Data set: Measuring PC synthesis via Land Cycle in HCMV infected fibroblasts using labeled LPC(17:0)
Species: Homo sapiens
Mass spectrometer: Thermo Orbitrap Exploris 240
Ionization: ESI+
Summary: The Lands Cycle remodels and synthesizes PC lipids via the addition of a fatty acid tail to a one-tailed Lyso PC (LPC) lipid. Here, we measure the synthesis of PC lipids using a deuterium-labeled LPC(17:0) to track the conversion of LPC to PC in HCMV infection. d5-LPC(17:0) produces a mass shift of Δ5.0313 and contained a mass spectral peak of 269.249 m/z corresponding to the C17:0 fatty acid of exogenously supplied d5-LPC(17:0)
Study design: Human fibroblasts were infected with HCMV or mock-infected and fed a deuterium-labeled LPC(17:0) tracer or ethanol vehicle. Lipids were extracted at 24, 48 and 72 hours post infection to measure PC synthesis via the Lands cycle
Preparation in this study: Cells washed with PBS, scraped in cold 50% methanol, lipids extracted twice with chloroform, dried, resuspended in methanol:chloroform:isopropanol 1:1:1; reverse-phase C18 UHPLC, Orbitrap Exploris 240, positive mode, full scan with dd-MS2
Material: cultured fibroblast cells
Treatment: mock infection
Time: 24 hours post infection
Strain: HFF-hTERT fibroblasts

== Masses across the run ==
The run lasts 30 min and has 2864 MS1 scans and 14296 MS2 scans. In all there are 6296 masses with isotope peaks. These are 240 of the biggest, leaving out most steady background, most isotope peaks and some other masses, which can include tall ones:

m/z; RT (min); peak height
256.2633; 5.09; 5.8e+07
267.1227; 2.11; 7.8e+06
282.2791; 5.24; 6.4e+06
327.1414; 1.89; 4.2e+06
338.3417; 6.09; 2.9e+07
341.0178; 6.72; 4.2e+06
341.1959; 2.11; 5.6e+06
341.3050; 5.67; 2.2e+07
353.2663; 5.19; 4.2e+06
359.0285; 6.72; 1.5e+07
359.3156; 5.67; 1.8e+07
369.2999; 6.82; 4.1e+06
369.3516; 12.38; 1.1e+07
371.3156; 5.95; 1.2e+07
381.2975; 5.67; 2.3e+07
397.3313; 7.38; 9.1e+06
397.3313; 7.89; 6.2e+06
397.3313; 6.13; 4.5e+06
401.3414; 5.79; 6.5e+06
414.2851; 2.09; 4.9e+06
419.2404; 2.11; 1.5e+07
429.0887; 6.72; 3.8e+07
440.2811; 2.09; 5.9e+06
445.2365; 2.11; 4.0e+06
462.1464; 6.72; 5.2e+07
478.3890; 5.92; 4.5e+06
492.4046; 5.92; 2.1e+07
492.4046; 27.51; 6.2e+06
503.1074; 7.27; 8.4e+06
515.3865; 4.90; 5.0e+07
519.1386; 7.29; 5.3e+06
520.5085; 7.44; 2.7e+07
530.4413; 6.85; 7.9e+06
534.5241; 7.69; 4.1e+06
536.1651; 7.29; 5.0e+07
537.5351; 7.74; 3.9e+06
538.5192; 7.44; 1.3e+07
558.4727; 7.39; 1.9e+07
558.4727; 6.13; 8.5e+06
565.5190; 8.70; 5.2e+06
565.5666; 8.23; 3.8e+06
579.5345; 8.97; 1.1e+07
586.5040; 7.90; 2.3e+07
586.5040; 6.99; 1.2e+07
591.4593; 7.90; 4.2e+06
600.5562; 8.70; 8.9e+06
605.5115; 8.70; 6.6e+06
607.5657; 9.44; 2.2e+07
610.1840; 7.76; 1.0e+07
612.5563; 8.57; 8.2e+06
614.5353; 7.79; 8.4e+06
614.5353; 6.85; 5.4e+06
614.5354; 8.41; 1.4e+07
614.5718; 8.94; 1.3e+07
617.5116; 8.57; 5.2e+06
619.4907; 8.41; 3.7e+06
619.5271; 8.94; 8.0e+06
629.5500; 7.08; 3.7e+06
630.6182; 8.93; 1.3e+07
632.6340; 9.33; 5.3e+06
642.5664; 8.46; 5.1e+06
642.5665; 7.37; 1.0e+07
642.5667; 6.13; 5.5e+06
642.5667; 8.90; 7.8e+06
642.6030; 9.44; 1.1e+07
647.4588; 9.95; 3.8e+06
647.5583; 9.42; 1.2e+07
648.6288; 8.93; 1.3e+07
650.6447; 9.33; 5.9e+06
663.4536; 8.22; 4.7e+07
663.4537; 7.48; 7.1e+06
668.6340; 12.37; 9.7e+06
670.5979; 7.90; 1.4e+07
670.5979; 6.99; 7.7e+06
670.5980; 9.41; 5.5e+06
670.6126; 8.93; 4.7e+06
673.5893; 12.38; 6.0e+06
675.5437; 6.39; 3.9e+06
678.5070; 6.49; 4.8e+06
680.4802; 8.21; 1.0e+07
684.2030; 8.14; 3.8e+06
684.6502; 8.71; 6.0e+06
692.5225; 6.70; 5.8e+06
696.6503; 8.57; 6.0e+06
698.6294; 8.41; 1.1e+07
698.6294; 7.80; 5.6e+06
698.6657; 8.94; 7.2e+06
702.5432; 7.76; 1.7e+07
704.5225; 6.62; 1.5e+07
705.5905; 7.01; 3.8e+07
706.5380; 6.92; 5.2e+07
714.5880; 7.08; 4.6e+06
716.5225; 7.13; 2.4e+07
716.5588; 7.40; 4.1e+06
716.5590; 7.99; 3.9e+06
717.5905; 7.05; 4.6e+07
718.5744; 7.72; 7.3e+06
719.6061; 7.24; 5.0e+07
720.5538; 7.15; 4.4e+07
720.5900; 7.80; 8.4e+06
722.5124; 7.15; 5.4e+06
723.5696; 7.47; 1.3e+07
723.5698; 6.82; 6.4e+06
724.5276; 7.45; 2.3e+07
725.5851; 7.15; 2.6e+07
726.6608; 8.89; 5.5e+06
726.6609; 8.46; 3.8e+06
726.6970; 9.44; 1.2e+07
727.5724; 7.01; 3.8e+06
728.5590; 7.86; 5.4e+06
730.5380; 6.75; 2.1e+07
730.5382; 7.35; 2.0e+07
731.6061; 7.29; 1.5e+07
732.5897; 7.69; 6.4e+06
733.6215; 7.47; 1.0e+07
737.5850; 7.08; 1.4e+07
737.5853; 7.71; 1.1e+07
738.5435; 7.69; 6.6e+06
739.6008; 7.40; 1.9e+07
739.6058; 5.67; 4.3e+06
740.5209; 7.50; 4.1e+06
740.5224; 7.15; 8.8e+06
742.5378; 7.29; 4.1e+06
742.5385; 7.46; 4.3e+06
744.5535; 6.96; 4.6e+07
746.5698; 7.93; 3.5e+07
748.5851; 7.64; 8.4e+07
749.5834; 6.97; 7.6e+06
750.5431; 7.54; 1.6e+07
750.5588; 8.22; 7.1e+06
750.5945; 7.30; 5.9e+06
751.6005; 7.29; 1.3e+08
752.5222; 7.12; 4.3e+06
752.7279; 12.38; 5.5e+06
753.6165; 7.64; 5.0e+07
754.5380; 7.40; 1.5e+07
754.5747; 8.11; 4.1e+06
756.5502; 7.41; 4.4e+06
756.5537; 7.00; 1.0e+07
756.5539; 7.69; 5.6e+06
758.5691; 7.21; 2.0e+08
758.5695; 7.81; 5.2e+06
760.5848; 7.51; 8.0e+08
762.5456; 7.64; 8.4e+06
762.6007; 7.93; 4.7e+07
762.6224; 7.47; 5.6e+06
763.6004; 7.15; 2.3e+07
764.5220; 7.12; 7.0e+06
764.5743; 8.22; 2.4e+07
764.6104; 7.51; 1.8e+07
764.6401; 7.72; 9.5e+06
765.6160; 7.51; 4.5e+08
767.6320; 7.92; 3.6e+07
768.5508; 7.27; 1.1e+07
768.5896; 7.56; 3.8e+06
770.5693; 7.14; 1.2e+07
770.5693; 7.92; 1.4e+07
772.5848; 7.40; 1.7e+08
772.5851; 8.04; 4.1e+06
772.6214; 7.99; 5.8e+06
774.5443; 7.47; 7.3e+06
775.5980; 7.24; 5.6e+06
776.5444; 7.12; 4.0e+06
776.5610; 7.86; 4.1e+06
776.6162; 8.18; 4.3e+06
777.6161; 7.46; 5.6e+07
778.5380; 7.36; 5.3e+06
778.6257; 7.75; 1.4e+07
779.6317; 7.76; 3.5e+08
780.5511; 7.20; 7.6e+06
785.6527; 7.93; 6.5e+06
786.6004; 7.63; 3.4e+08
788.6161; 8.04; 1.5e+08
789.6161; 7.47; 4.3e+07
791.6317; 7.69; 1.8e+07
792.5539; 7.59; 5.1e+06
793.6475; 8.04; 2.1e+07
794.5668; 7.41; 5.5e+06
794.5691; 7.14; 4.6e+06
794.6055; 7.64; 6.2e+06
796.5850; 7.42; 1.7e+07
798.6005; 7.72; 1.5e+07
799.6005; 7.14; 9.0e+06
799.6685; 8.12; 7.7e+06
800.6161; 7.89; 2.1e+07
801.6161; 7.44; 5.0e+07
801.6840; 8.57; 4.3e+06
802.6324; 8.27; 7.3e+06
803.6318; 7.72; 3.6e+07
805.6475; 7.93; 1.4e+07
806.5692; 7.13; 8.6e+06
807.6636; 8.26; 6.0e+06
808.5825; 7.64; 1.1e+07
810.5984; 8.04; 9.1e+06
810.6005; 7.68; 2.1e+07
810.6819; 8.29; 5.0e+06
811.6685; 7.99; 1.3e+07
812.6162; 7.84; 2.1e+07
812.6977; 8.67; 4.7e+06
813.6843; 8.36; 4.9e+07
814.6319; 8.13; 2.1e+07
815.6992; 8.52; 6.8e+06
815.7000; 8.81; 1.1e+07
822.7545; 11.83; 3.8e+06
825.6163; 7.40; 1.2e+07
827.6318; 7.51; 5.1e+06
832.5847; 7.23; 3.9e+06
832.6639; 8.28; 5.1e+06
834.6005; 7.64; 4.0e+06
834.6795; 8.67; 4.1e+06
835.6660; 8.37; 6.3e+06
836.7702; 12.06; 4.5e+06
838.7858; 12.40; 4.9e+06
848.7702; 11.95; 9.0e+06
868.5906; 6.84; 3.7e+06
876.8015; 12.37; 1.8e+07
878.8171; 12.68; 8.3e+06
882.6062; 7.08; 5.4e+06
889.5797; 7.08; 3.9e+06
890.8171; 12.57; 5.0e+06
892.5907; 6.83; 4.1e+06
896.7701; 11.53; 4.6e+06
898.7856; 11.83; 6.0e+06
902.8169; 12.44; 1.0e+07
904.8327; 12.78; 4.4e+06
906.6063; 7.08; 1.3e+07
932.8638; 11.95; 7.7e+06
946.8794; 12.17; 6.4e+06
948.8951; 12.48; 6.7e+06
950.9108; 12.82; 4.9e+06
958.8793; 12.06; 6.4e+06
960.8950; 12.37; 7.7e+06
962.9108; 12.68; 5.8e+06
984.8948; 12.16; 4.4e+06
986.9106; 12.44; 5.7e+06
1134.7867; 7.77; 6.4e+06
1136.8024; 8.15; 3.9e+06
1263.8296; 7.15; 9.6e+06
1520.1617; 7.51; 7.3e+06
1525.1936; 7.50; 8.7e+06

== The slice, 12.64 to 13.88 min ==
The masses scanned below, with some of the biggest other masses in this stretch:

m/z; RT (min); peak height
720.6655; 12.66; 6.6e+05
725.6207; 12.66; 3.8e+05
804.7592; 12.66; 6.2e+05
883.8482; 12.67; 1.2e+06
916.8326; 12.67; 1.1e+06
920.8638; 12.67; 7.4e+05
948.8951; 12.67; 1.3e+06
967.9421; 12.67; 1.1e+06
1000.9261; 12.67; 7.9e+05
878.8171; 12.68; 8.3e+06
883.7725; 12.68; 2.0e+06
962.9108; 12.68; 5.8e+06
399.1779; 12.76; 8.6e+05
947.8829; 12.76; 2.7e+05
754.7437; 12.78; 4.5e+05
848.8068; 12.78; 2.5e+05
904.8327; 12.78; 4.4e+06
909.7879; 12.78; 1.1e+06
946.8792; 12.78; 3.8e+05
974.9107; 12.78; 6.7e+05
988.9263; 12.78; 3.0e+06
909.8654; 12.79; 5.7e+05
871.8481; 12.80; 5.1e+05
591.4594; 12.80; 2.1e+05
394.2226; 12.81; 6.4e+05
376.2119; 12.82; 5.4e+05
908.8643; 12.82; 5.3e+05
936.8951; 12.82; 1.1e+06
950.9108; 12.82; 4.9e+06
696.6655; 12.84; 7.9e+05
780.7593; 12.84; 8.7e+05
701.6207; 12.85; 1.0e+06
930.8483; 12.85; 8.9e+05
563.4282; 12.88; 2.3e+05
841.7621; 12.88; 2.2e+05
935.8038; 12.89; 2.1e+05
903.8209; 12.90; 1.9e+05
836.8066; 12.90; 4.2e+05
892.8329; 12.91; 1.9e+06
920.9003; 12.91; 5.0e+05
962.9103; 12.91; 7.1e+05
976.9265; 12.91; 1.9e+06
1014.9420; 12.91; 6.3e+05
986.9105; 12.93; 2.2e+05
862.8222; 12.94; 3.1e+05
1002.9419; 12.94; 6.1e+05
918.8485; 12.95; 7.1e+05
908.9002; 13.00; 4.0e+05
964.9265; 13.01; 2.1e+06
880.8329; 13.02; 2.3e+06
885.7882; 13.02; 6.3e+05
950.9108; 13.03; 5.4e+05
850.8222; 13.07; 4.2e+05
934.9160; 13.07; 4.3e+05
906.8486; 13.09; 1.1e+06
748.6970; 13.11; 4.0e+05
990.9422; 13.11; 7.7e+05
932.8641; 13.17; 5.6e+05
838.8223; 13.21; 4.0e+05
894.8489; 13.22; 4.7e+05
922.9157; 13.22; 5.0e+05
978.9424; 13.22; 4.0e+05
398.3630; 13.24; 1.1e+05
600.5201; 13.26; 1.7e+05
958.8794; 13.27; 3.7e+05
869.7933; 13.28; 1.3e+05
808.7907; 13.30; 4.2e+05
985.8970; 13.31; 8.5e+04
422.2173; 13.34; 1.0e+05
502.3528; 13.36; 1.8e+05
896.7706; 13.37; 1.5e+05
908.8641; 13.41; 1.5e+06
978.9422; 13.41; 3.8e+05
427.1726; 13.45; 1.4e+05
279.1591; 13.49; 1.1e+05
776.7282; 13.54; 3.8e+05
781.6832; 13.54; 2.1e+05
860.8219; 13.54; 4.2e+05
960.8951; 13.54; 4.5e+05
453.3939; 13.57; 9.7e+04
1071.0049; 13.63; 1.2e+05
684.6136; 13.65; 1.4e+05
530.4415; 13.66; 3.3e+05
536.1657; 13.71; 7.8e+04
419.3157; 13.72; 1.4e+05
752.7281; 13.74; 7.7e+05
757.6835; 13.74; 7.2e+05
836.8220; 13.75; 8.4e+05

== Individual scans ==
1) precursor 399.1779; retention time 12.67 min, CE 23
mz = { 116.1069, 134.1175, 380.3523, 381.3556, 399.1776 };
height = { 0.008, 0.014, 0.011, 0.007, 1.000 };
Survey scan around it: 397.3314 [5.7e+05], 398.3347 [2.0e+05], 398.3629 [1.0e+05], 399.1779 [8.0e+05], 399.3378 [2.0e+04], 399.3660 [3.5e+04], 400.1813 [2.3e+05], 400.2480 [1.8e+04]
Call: Ion formula probably C21H28NaO6+. Another ion of the same compound would help confirm this.

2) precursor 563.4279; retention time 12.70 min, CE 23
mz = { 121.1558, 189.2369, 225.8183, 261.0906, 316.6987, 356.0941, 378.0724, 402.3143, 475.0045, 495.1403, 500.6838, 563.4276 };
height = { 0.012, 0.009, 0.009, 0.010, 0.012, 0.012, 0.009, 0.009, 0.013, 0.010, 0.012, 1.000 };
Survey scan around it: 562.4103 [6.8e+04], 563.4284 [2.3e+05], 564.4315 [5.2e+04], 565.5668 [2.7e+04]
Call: Ion formula probably C32H60NaO6+. Another ion of the same compound would help confirm this.

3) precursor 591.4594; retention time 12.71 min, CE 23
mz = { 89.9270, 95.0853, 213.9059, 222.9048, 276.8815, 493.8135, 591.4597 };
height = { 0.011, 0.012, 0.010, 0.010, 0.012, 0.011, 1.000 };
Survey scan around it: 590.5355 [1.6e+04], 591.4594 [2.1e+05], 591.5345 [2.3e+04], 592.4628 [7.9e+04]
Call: The ion is C34H64NaO6+. Another ion of the same compound would help confirm this.

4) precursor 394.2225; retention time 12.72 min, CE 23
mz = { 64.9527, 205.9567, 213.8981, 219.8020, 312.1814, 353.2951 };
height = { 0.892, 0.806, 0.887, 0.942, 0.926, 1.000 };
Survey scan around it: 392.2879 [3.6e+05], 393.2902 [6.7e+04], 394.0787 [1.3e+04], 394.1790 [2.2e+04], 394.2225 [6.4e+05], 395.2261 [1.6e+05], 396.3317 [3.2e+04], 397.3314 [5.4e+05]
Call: Ion formula probably C21H32NO6+. This scan alone may not settle the call.

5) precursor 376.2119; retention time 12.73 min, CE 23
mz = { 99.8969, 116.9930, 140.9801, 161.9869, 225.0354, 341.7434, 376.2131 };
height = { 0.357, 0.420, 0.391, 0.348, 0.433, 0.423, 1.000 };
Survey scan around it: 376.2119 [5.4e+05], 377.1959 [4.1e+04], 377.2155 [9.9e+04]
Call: Ion formula probably C21H30NO5+. This scan alone may not settle the call. Much of the strong signal is not assigned to this ion.

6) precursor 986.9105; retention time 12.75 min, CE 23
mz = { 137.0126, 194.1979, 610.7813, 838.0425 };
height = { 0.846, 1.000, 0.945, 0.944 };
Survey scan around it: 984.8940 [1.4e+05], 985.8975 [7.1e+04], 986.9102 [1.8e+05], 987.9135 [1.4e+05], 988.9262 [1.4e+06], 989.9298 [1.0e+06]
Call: Ion formula probably C63H120NO6+. Much of the strong signal is not assigned to this ion.

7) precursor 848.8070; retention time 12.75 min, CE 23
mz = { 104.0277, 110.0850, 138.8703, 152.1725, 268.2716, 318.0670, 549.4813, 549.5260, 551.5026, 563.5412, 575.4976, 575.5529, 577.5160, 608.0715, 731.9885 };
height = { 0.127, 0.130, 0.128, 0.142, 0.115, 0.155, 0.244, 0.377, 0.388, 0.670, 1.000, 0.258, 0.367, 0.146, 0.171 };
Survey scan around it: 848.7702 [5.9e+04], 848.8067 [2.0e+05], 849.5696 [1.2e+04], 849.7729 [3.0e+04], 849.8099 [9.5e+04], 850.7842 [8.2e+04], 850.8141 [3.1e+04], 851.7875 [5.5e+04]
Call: Ion formula probably C54H106NO5+.

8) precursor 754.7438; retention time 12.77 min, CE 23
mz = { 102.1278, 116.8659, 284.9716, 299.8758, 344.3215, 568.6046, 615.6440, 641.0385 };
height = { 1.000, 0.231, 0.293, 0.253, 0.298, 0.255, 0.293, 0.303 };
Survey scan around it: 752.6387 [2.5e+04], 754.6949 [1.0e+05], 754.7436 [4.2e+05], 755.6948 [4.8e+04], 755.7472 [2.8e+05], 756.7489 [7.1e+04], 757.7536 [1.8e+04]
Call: Ion formula probably C51H96NO2+.

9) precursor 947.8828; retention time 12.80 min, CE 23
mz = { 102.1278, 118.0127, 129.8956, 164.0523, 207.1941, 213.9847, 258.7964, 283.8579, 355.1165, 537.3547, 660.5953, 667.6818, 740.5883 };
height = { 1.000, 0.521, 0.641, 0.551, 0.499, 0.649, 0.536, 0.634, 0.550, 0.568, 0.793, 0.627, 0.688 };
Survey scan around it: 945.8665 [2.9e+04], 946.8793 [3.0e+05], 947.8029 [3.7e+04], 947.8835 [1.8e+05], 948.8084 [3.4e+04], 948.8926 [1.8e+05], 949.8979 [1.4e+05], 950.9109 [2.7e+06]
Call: Ion formula probably C60H116NO6+. What was isolated is the M+1 isotope of that ion.

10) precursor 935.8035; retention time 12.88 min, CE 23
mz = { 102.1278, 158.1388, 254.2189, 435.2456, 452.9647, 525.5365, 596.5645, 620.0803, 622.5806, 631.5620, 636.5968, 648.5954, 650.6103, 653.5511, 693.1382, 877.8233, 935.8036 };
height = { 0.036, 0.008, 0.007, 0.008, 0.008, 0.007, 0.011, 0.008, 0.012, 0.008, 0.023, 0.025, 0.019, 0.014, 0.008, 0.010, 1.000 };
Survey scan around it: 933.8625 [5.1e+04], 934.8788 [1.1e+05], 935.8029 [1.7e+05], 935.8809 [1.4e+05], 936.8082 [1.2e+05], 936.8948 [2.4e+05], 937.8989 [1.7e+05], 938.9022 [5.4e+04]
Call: The ion is C59H108NaO6+. Another ion of the same compound would help confirm this.

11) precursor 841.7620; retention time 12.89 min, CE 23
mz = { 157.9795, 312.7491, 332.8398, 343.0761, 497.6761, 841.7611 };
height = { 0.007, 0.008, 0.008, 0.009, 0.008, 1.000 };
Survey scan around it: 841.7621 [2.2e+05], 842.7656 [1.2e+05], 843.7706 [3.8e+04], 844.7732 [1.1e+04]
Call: The ion is C53H102NaO5+. Another ion of the same compound would help confirm this.

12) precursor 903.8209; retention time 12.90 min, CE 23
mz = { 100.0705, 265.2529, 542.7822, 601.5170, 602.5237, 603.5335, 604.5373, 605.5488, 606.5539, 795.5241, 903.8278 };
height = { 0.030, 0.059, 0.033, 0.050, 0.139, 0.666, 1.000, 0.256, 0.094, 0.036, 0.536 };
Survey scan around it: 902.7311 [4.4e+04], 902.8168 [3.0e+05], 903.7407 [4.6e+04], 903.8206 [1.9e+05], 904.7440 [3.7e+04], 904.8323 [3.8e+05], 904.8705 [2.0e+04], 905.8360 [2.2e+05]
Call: The ion is C57H108NO6+. What was isolated is the M+1 isotope of that ion.

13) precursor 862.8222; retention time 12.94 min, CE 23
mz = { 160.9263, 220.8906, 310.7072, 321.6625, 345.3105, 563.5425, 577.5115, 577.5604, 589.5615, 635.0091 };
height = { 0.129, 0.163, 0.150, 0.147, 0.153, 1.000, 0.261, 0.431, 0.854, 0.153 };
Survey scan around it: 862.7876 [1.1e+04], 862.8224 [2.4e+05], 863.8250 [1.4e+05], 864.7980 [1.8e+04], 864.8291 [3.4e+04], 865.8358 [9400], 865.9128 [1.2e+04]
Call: The ion is C55H108NO5+. This scan alone may not settle the call.

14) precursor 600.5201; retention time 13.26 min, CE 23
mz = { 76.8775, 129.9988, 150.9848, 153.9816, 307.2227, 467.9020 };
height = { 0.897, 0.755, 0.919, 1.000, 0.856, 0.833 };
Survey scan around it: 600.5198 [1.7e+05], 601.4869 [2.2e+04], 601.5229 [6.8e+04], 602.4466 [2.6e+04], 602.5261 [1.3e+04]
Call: Likely inorganic or metal-containing ion. Estimated probability 0.65.

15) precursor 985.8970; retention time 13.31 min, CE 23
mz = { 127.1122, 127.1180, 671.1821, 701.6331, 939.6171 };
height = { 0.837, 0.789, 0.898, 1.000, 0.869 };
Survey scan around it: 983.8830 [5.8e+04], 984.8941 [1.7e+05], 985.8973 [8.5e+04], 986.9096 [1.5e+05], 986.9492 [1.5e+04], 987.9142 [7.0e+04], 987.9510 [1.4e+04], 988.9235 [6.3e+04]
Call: The ion is C63H118NO6+. What was isolated is the M+1 isotope of that ion.

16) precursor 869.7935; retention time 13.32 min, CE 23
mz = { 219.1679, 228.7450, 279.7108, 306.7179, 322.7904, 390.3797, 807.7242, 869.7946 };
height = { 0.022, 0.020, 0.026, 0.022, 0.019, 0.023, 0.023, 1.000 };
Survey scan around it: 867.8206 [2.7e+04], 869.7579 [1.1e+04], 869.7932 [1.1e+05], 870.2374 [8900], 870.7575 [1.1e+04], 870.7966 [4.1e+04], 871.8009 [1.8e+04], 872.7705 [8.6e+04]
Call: Ion formula probably C55H106NaO5+. Another ion of the same compound would help confirm this.

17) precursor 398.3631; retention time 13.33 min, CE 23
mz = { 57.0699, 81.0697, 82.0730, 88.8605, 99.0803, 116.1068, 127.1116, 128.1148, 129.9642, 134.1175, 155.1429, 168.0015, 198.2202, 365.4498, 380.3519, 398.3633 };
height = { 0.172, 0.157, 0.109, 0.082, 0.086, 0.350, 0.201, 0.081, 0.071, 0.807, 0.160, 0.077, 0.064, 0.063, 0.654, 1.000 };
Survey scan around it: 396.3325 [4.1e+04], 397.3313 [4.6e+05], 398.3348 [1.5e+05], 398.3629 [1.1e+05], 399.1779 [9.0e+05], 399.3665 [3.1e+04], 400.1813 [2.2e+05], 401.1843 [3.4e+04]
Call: Tentatively the lipid FA 18:1 amide of diisopropanolamine (C24H47NO3, [M+H]+). Estimated probability 0.58. The spectrum may be mixed.
Peaks:
  57.0699 C4H9+
  81.0697 C6H9+
  99.0803 C6H11O+
  116.1068 C6H14NO+
  127.1116 C8H15O+
  134.1175 C6H16NO2+
  155.1429 C10H19O+
  380.3519 C24H46NO2+ (H2O lost)
  398.3633 precursor

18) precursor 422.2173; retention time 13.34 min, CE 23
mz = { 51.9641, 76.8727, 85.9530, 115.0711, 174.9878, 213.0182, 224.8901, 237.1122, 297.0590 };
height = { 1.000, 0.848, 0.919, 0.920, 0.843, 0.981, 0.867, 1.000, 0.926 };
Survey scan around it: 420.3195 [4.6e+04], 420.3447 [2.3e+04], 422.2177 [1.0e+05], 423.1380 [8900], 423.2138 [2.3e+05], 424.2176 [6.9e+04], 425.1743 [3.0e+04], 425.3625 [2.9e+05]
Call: Ion formula probably C22H32NO7+. This scan alone may not settle the call. Much of the strong signal is not assigned to this ion.

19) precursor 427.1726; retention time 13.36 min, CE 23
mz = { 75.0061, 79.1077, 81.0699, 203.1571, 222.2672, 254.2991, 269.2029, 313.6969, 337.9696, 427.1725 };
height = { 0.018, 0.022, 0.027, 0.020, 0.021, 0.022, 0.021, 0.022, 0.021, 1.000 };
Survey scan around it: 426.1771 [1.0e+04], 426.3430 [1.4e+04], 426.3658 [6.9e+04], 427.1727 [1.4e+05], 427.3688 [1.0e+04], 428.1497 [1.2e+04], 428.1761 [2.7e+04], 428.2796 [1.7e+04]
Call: Ion formula probably C22H28NaO7+. Another ion of the same compound would help confirm this.

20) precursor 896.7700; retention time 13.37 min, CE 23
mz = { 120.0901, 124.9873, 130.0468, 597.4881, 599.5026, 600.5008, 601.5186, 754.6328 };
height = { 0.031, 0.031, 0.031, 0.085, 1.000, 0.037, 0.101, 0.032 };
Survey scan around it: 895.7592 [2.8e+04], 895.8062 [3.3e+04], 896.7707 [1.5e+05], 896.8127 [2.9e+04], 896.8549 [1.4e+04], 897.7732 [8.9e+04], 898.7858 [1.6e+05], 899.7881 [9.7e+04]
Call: Ion formula probably C55H103NNaO6+. Another ion of the same compound would help confirm this. Estimated probability 0.84.
Peaks:
  599.5026 C39H67O4+
  601.5186 C39H69O4+

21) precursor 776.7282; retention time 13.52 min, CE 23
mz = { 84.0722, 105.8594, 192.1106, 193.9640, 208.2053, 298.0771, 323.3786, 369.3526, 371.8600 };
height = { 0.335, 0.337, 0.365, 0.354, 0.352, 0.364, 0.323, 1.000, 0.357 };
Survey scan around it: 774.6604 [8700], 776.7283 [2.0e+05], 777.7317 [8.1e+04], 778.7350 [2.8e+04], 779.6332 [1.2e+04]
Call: Ion formula probably C53H94NO2+. This scan alone may not settle the call.

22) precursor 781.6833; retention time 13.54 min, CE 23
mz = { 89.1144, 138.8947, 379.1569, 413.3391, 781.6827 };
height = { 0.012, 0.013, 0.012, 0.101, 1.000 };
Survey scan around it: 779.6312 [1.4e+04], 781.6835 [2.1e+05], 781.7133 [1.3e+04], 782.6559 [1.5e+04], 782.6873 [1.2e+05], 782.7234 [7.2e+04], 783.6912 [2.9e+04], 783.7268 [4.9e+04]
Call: Tentatively the lipid CE 26:3 (C53H90O2, [M+Na]+). Another ion of the same compound would help confirm this. Estimated probability 0.69.
Peaks:
  413.3391 C26H46NaO2+
  781.6827 precursor

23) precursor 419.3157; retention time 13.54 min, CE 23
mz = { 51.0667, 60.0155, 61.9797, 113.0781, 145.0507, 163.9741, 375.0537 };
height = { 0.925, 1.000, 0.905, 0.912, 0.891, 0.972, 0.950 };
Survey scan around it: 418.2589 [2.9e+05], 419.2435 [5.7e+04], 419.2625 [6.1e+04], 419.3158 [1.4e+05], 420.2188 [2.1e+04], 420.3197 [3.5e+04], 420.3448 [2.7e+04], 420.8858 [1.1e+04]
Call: Ion formula probably C26H43O4+. This scan alone may not settle the call. Much of the strong signal is not assigned to this ion.

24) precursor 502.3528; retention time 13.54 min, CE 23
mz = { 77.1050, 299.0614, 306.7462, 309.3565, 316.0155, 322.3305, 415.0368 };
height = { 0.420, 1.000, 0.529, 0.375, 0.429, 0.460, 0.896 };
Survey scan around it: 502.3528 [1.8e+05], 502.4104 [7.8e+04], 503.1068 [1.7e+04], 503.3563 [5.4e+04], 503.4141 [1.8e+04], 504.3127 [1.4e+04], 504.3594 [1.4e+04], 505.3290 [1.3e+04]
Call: Likely siloxane background ion. This scan alone may not settle the call. Estimated probability 0.93.

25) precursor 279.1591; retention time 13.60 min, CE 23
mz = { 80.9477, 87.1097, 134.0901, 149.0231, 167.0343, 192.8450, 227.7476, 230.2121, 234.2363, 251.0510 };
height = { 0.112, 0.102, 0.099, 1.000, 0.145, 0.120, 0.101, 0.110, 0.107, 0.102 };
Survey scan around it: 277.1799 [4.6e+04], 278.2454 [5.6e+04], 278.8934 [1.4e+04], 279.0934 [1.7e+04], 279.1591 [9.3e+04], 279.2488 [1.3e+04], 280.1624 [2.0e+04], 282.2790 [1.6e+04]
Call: C16H23O4+; most likely C16H22O4 as [M+H]+. No structure assigned. Estimated probability 0.73. Class: Benzene and substituted derivatives. This scan alone may not settle the call.
Candidates for C16H22O4 [M+H]+, with the chance of each:
  O=C1CCC2(CC1)OOC1(O2)C2CC3CC(C2)CC1C3 (9%)
  Diisobutyl phthalate, CC(C)COC(=O)c1ccccc1C(=O)OCC(C)C (4%)
  something else (87%)
Peaks:
  149.0231 C8H5O3+
  167.0343 C8H7O4+

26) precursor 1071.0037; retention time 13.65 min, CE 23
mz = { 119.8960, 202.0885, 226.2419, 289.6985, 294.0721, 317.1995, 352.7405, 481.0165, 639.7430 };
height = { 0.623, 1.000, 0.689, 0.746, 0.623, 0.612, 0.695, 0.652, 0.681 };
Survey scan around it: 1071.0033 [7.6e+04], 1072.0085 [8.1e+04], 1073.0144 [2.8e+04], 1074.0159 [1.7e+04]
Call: Ion formula probably C69H132NO6+. This scan alone may not settle the call. Much of the strong signal is not assigned to this ion.

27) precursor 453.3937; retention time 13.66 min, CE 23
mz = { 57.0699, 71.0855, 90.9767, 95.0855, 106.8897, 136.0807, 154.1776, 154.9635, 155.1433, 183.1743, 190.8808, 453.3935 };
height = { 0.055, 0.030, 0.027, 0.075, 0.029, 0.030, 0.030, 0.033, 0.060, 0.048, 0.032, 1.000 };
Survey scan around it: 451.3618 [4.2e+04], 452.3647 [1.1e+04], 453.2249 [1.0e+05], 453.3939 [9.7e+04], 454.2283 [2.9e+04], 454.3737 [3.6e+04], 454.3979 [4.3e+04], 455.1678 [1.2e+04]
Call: Ion formula probably C28H53O4+. Estimated probability 0.68. The spectrum may be mixed.
Peaks:
  57.0699 C4H9+
  71.0855 C5H11+
  95.0855 C7H11+
  155.1433 C10H19O+
  183.1743 C12H23O+
  453.3935 precursor

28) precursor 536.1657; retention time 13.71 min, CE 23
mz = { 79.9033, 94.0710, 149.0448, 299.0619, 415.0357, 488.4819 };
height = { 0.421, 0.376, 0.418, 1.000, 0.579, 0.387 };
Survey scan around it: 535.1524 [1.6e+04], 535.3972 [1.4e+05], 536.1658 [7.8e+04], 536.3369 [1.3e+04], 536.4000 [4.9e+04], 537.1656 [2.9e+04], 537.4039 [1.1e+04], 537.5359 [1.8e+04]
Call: Likely siloxane background ion. This scan alone may not settle the call. Estimated probability 0.93.

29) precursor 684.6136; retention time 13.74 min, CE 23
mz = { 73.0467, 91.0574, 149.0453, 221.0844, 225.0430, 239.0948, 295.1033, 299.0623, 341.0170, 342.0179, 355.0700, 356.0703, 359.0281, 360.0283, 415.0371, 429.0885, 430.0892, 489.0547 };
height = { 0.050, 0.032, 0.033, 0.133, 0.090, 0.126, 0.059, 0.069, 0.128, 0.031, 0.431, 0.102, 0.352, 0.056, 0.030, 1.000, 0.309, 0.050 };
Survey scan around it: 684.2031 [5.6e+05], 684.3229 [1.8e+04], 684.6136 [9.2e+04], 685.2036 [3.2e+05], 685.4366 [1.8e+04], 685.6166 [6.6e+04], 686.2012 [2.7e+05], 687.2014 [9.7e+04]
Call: Likely siloxane background ion. Estimated probability 0.95. The spectrum may be mixed.

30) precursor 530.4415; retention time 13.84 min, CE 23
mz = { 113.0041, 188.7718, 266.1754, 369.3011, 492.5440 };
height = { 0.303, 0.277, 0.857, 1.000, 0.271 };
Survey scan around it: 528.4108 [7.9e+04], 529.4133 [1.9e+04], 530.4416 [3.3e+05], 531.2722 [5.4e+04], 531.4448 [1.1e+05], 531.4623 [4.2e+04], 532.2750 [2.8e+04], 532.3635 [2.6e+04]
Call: Ion formula probably C30H60NO6+.

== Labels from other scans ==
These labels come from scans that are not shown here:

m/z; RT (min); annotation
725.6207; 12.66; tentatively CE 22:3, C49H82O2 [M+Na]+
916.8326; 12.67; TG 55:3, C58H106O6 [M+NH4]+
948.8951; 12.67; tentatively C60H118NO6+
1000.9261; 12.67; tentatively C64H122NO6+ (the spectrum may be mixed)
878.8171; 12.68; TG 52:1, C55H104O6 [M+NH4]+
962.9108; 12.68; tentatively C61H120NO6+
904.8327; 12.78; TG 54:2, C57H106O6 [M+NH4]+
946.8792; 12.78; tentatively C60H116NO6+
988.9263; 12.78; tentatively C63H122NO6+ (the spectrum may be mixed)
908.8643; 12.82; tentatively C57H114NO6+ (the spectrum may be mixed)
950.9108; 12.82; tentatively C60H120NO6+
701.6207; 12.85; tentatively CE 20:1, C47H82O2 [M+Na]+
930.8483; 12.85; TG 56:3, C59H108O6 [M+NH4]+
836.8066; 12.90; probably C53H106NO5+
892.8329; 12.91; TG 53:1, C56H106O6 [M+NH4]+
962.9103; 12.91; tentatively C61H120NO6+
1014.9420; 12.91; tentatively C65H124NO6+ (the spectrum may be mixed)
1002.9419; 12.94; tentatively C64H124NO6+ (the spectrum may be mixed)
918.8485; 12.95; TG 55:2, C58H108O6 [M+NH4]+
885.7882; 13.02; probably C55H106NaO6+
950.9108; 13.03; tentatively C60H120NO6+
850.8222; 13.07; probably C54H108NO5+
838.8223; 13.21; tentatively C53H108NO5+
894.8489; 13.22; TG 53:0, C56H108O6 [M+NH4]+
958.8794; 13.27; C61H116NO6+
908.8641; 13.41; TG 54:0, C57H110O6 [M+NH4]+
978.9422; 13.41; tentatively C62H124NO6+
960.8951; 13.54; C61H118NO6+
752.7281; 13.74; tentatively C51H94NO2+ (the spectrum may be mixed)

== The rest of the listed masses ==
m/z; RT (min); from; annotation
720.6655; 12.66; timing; probably [M+NH4]+ of the molecule that gives 725.6207 (tentatively CE 22:3)
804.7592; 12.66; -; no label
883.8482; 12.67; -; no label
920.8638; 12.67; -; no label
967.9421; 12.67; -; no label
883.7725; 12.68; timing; probably [M+Na]+ of the molecule that gives 878.8171 (TG 52:1)
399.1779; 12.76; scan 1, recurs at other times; tentatively C21H28NaO6+ (perhaps background, or a peak's tail)
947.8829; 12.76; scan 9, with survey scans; probably an isotope peak of 946.8792
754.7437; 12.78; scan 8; tentatively C51H96NO2+
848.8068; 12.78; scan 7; tentatively C54H106NO5+
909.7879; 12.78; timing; probably [M+Na]+ of the molecule that gives 904.8327 (TG 54:2)
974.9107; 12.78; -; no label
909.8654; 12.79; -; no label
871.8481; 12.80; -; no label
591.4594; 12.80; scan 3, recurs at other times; probably C34H64NaO6+ (perhaps background, or a peak's tail)
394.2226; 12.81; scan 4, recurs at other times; tentatively C21H32NO6+ (perhaps background, or a peak's tail)
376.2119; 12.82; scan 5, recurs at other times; tentatively C21H30NO5+ (the spectrum may be mixed) (perhaps background, or a peak's tail)
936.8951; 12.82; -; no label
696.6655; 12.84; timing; probably [M+NH4]+ of the molecule that gives 701.6207 (tentatively CE 20:1)
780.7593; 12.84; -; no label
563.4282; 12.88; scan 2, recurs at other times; tentatively C32H60NaO6+ (perhaps background, or a peak's tail)
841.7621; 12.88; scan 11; probably C53H102NaO5+
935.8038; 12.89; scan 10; probably C59H108NaO6+
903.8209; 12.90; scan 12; perhaps an isotope peak of C57H108NO6+
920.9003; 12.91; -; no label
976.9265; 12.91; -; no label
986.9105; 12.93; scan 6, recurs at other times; tentatively C63H120NO6+ (the spectrum may be mixed) (perhaps background, or a peak's tail)
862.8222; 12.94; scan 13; probably C55H108NO5+
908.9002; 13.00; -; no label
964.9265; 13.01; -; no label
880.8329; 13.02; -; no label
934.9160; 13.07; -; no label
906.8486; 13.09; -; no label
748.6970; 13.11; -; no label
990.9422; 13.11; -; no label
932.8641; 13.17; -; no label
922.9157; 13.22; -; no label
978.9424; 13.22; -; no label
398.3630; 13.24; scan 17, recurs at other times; tentatively FA 18:1 amide of diisopropanolamine, C24H47NO3 [M+H]+ (the spectrum may be mixed), usually a lab contaminant (perhaps background, or a peak's tail)
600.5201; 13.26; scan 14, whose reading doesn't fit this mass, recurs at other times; no label (perhaps background, or a peak's tail)
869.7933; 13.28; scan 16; tentatively C55H106NaO5+
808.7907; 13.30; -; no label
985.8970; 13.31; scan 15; perhaps an isotope peak of C63H118NO6+
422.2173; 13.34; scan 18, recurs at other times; tentatively C22H32NO7+ (the spectrum may be mixed) (perhaps background, or a peak's tail)
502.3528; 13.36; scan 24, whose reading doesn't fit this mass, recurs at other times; no label (perhaps background, or a peak's tail)
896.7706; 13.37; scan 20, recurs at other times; tentatively C55H103NNaO6+ (perhaps background, or a peak's tail)
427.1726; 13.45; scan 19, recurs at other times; tentatively C22H28NaO7+ (perhaps background, or a peak's tail)
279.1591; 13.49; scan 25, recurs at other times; probably C16H22O4 [M+H]+ (perhaps background, or a peak's tail)
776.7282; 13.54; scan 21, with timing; probably [M+NH4]+ of the molecule that gives 781.6832 (tentatively CE 26:3)
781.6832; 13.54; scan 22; tentatively CE 26:3, C53H90O2 [M+Na]+
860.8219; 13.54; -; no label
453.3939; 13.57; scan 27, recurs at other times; tentatively C28H53O4+ (the spectrum may be mixed) (perhaps background, or a peak's tail)
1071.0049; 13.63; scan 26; tentatively C69H132NO6+ (the spectrum may be mixed)
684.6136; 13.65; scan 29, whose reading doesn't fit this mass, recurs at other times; no label (perhaps background, or a peak's tail)
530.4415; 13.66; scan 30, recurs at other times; tentatively C30H60NO6+ (perhaps background, or a peak's tail)
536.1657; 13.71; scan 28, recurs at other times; probably a siloxane background ion (perhaps background, or a peak's tail)
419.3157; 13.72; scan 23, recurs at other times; tentatively C26H43O4+ (the spectrum may be mixed) (perhaps background, or a peak's tail)
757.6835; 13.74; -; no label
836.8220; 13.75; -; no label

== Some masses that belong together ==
- At 12.66 min, 2 masses probably come from one molecule, tentatively CE 22:3 (C49H82O2): 725.6207 [M+Na]+ and 720.6655 [M+NH4]+.
- At 12.68 min, 2 masses probably come from one molecule, TG 52:1 (C55H104O6): 878.8171 [M+NH4]+ and 883.7725 [M+Na]+.
- At 12.78 min, 2 masses probably come from one molecule, TG 54:2 (C57H106O6): 904.8327 [M+NH4]+ and 909.7879 [M+Na]+.
- At 12.85 min, 2 masses probably come from one molecule, tentatively CE 20:1 (C47H82O2): 701.6207 [M+Na]+ and 696.6655 [M+NH4]+.
- At 13.54 min, 2 masses probably come from one molecule, tentatively CE 26:3 (C53H90O2): 781.6832 [M+Na]+ and 776.7282 [M+NH4]+.